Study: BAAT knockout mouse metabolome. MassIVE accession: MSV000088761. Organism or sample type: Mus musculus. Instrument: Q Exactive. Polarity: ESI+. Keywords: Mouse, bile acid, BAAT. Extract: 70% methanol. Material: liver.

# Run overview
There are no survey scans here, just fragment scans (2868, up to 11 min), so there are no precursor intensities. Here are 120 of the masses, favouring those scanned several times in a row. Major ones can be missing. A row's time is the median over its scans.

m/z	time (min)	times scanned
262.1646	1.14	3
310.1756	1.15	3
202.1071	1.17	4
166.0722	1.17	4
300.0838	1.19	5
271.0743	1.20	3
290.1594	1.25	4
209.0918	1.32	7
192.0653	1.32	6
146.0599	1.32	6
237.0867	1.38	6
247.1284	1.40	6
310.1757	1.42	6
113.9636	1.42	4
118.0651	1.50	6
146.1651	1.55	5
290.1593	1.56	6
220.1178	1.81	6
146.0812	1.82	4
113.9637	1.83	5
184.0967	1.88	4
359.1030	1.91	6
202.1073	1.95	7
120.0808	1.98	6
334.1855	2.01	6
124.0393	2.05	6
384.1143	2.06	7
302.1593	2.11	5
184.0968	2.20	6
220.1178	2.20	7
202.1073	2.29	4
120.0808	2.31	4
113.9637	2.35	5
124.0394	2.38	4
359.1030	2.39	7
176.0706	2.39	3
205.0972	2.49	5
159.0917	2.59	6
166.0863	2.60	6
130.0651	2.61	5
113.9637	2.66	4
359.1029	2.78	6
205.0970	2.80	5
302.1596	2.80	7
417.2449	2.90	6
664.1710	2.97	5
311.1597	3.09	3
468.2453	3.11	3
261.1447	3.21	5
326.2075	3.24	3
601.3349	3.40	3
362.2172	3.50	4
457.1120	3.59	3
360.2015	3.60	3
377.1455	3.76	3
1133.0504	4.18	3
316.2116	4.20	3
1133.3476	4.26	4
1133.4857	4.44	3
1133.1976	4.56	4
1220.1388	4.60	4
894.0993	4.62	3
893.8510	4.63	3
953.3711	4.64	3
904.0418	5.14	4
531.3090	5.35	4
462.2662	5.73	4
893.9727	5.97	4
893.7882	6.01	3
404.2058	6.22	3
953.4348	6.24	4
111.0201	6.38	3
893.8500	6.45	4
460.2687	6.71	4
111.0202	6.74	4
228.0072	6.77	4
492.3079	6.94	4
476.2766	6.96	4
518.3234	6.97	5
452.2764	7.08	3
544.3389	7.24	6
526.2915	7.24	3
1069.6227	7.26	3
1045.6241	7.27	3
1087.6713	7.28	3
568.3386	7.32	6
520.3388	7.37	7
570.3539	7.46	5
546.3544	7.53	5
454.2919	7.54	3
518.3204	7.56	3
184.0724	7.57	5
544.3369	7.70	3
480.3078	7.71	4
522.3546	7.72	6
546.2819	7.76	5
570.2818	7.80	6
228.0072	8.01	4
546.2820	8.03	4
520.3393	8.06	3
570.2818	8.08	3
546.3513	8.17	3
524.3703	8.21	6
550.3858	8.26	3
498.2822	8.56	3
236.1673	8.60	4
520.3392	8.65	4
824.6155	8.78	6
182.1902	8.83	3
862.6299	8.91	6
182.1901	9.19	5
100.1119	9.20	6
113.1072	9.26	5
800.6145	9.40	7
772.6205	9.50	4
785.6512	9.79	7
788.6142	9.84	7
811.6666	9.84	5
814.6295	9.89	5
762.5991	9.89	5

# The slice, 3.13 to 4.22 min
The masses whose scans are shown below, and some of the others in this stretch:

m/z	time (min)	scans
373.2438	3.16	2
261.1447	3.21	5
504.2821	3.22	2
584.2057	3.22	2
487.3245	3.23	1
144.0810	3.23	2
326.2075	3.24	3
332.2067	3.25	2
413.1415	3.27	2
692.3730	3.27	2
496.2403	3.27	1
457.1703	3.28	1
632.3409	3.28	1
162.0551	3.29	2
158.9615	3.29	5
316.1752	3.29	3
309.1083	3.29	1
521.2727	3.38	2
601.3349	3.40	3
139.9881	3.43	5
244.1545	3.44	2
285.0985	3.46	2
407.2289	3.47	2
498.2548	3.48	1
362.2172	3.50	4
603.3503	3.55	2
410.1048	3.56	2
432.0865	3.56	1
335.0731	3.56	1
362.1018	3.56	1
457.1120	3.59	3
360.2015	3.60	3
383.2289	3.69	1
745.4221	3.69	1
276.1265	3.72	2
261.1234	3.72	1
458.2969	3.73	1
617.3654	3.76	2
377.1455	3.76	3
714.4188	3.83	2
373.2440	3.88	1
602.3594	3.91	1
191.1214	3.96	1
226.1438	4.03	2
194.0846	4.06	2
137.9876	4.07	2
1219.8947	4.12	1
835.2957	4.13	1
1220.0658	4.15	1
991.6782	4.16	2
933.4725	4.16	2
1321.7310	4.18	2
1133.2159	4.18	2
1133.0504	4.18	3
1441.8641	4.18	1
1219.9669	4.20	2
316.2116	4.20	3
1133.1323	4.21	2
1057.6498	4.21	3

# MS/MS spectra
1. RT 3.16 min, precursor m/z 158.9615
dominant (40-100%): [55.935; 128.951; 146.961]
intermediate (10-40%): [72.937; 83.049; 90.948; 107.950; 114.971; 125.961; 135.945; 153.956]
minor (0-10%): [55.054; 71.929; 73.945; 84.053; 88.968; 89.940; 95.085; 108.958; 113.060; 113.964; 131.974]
Reads as salt cluster ion.

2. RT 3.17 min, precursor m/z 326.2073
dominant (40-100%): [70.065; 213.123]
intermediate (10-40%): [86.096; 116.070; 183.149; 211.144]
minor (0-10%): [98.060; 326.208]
Tentatively Ile-Pro-Pro, CCC(C)C(N)C(=O)N1CCCC1C(=O)N1CCCC1C(=O)O or a related isomer (C16H27N3O4, [M+H]+). Likely class: Polypeptides.

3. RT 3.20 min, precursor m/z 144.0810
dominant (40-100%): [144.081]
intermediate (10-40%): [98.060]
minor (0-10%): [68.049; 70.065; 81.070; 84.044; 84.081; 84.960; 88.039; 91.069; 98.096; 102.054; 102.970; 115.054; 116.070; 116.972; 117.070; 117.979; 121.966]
Mass differences fit HCN to 117.070. The ion is C10H10N+.

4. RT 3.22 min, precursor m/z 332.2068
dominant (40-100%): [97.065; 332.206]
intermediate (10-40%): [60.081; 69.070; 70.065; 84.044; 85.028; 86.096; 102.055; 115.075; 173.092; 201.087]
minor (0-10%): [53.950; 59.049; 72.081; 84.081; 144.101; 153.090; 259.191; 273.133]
Best ion formula, uncertain: C16H30NO6+. The call may need more than this one scan.

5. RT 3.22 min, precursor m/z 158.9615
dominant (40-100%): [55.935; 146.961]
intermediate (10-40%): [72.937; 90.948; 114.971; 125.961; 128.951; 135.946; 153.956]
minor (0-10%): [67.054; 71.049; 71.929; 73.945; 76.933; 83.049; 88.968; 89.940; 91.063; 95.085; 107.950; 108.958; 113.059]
Reads as salt cluster ion.

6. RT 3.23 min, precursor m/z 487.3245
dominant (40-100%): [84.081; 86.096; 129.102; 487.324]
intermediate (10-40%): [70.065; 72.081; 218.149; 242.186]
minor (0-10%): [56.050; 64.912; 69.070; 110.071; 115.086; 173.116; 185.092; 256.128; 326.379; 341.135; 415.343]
Best ion formula, uncertain: C22H43N6O6+.

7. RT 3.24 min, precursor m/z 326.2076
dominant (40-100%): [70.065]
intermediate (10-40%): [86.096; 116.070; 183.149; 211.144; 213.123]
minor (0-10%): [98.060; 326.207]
Tentatively Ile-Pro-Pro, CCC(C)C(N)C(=O)N1CCCC1C(=O)N1CCCC1C(=O)O or a related isomer (C16H27N3O4, [M+H]+). Likely class: Polypeptides.

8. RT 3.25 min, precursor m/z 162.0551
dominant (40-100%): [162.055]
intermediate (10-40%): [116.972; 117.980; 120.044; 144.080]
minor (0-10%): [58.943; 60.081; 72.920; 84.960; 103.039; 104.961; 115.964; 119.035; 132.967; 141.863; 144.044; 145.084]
Mass differences fit H2O to 144.044, C2H2O to 120.044. The ion is C9H8NO2+. This scan alone may not settle the call.

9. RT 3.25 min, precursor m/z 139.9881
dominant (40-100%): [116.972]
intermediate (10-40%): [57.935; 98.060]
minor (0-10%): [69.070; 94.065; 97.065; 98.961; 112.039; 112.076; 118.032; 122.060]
Reads as inorganic or metal-containing ion. This scan alone may not settle the call.

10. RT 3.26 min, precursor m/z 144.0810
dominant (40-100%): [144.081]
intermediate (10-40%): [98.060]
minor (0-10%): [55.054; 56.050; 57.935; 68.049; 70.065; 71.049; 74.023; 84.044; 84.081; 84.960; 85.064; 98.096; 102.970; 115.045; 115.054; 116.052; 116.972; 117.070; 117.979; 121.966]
Mass differences fit HCN to 117.070. Assigned product ions: 117.070 C9H9+, 115.054 C9H7+, 68.049 C4H6N+. The ion is C10H10N+.

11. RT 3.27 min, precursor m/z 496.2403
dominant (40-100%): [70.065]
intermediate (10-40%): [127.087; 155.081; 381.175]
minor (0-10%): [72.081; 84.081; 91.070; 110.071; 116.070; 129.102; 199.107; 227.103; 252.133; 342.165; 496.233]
Ion C22H34N5O8+, likely [M+H]+ of C22H33N5O8; structure open.
Ranked candidates for C22H33N5O8 [M+H]+: 20% NCC(=O)N1CCCC1C(=O)N1CCCC1C(=O)NC(CCC(=O)O)C(=O)N1CCCC1C(=O)O (in silico); 80% something else

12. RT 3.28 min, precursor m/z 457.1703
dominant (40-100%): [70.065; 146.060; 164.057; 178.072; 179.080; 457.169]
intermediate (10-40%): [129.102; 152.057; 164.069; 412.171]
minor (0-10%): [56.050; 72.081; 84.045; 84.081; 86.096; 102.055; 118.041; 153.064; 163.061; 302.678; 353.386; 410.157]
Small ions: 164.057 C6H6N5O+, 86.096 C5H12N+, 84.045 C4H6NO+, 72.081 C4H10N+, 70.065 C4H8N+. Formula: undetermined. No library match.

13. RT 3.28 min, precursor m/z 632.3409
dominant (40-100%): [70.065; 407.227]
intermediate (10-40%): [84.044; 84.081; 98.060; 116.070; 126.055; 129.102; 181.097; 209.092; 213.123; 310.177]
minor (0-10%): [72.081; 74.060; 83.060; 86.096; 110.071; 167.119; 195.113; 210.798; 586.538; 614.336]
Small ions: 126.055 C6H8NO2+, 98.060 C5H8NO+, 84.081 C5H10N+, 84.044 C4H6NO+, 70.065 C4H8N+. Formula: undetermined. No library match.

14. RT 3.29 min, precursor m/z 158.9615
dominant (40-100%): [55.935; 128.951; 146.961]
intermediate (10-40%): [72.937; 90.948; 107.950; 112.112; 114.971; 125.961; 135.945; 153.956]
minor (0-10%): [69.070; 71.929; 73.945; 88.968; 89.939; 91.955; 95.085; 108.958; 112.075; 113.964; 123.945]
Reads as salt cluster ion.

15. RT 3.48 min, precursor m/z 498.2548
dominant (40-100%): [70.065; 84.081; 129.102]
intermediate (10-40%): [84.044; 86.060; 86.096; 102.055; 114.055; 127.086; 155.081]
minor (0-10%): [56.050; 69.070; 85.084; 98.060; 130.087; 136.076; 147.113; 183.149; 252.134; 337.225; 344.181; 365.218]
Fragment formulas: 127.086 C6H11N2O+, 86.096 C5H12N+, 84.081 C5H10N+, 70.065 C4H8N+. Ion C22H36N5O8+, likely [M+H]+ of C22H35N5O8; structure open. Likely class: Polypeptides.
Ranked candidates for C22H35N5O8 [M+H]+: 21% CCC(C)C(NC(=O)C1CCCN1C(=O)C1CCCN1C(=O)CN)C(=O)NC(CC(=O)O)C(=O)O (in silico); 79% something else

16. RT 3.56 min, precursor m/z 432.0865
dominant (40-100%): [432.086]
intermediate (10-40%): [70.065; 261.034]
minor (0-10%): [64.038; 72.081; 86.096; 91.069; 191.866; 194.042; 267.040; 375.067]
Ion C14H23N3NaO7S2+, likely [M+Na]+ of C14H23N3O7S2; structure open. Likely class: Carboxylic acids and derivatives. Another ion of the same compound would help confirm this.

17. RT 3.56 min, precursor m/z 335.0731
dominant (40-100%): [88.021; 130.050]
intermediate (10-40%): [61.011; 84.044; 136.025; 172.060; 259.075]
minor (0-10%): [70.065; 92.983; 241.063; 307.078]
Small ions: 172.060 C7H10NO4+, 130.050 C5H8NO3+, 84.044 C4H6NO+, 70.065 C4H8N+. Formula: undetermined. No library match.

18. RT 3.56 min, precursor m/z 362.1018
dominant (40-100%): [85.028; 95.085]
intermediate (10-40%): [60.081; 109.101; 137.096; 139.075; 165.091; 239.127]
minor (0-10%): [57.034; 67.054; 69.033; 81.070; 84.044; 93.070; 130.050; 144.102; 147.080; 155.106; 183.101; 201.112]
Small ions: 137.096 C9H13O+, 109.101 C8H13+, 95.085 C7H11+, 85.028 C4H5O2+, 60.081 C3H10N+. Formula candidates: C21H16NO5+, score 0.83. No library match.

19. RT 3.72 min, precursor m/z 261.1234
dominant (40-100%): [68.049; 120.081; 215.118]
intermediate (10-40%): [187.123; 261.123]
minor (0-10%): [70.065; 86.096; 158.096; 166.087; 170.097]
Ion C14H17N2O3+, likely [M+H]+ of C14H16N2O3; structure open. Likely class: Carboxylic acids and derivatives.
Ranked candidates for C14H16N2O3 [M+H]+: 16% cyclo(-L-Phe-D-6-Hyp), O=C1C(Cc2ccccc2)N=C(O)C2(O)CCCN12; 6% cyclo(Phe-4-Hyp), O=C1C(Cc2ccccc2)N=C(O)C2CC(O)CN12; 5% O=C(O)C(Cc1ccccc1)NC(=O)C1CC=CN1 (in silico); 5% 3S-hydroxylcyclo(S-Pro-S-Phe), O=C1NC(Cc2ccccc2)C(=O)N2C(O)CCC12; 68% something else

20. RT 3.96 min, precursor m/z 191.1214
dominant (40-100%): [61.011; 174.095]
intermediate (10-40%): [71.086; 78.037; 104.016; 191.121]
Assigned product ions: 174.095 C8H16NOS+, 78.037 C2H8NS+, 61.011 C2H5S+. Ion C8H19N2OS+, likely [M+H]+ of C8H18N2OS; structure open.

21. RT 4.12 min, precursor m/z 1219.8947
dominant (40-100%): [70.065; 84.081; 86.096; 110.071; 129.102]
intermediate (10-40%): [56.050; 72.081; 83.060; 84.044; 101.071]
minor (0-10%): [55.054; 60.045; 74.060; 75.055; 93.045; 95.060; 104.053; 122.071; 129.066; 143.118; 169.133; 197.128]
Small ions: 110.071 C5H8N3+, 86.096 C5H12N+, 84.081 C5H10N+, 84.044 C4H6NO+, 70.065 C4H8N+. Formula: undetermined. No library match.

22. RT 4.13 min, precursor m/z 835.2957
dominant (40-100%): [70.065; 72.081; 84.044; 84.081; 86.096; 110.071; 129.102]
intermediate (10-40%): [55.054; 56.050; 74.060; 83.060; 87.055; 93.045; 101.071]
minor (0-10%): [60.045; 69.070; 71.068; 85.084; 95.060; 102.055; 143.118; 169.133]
Small ions: 110.071 C5H8N3+, 86.096 C5H12N+, 84.081 C5H10N+, 72.081 C4H10N+, 70.065 C4H8N+. Formula: undetermined. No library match.

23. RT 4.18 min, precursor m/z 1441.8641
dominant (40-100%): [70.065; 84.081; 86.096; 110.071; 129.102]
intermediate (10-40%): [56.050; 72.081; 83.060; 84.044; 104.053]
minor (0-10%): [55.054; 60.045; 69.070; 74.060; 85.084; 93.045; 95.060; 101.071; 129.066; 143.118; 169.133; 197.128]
Small ions: 110.071 C5H8N3+, 86.096 C5H12N+, 84.081 C5H10N+, 84.044 C4H6NO+, 70.065 C4H8N+. Formula: undetermined. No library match.

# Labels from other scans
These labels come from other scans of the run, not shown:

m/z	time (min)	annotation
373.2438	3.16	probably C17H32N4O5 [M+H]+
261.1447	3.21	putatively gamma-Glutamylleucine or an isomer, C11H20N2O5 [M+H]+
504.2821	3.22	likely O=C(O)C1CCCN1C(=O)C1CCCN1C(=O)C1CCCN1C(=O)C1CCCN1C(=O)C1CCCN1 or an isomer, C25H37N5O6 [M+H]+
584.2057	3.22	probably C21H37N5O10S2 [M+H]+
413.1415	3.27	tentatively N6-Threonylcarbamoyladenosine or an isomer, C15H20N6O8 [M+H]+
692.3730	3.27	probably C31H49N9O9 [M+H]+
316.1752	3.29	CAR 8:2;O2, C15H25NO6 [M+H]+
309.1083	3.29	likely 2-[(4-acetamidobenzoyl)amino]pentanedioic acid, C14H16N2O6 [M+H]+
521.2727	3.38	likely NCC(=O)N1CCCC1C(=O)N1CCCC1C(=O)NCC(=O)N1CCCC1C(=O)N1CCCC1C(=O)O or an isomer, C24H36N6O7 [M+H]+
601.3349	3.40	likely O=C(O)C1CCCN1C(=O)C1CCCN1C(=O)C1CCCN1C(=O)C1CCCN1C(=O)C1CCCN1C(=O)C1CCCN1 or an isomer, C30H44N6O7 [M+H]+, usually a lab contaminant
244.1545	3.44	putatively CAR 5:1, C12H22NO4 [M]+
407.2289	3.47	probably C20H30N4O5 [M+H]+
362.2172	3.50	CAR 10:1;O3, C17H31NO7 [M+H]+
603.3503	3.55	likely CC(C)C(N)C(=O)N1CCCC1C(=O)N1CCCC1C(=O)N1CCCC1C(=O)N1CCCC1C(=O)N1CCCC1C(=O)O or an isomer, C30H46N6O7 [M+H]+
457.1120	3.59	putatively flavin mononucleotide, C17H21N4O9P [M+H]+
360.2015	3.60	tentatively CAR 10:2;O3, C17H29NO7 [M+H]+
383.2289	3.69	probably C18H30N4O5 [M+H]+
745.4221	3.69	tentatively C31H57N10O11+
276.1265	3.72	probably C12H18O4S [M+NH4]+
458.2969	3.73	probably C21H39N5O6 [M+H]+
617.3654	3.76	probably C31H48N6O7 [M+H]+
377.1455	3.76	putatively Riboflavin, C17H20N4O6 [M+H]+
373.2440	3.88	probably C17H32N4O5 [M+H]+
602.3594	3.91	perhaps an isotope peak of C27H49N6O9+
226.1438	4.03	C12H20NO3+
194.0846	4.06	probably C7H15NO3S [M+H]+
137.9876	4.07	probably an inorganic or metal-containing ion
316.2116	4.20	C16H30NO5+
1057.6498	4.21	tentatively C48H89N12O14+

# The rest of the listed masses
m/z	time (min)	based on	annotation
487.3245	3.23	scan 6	tentatively C22H43N6O6+
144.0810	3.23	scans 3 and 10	probably C10H10N+
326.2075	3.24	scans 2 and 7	tentatively Ile-Pro-Pro or an isomer, C16H27N3O4 [M+H]+
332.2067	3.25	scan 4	tentatively C16H30NO6+
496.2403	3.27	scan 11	probably C22H33N5O8 [M+H]+
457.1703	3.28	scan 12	no label
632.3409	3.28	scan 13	no label
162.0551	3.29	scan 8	probably C9H8NO2+
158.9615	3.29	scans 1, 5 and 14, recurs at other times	probably a salt cluster ion (perhaps background, or a peak's tail)
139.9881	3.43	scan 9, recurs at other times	probably an inorganic or metal-containing ion (perhaps background, or a peak's tail)
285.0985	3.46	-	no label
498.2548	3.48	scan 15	probably C22H35N5O8 [M+H]+
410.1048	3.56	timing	probably [M+H]+ of the molecule that gives 432.0865 (C14H23N3O7S2)
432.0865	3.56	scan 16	probably C14H23N3O7S2 [M+Na]+
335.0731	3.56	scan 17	no label
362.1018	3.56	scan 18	no label
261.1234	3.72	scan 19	probably C14H16N2O3 [M+H]+
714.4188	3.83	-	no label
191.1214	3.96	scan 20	probably C8H18N2OS [M+H]+
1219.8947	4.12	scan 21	no label
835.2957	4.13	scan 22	no label
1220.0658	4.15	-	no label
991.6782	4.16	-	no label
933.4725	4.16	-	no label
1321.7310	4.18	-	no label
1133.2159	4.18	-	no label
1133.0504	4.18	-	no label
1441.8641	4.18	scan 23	no label
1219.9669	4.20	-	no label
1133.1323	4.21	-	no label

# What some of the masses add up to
- At 3.56 min, 2 masses probably come from one molecule, C14H23N3O7S2: 432.0865 [M+Na]+ and 410.1048 [M+H]+.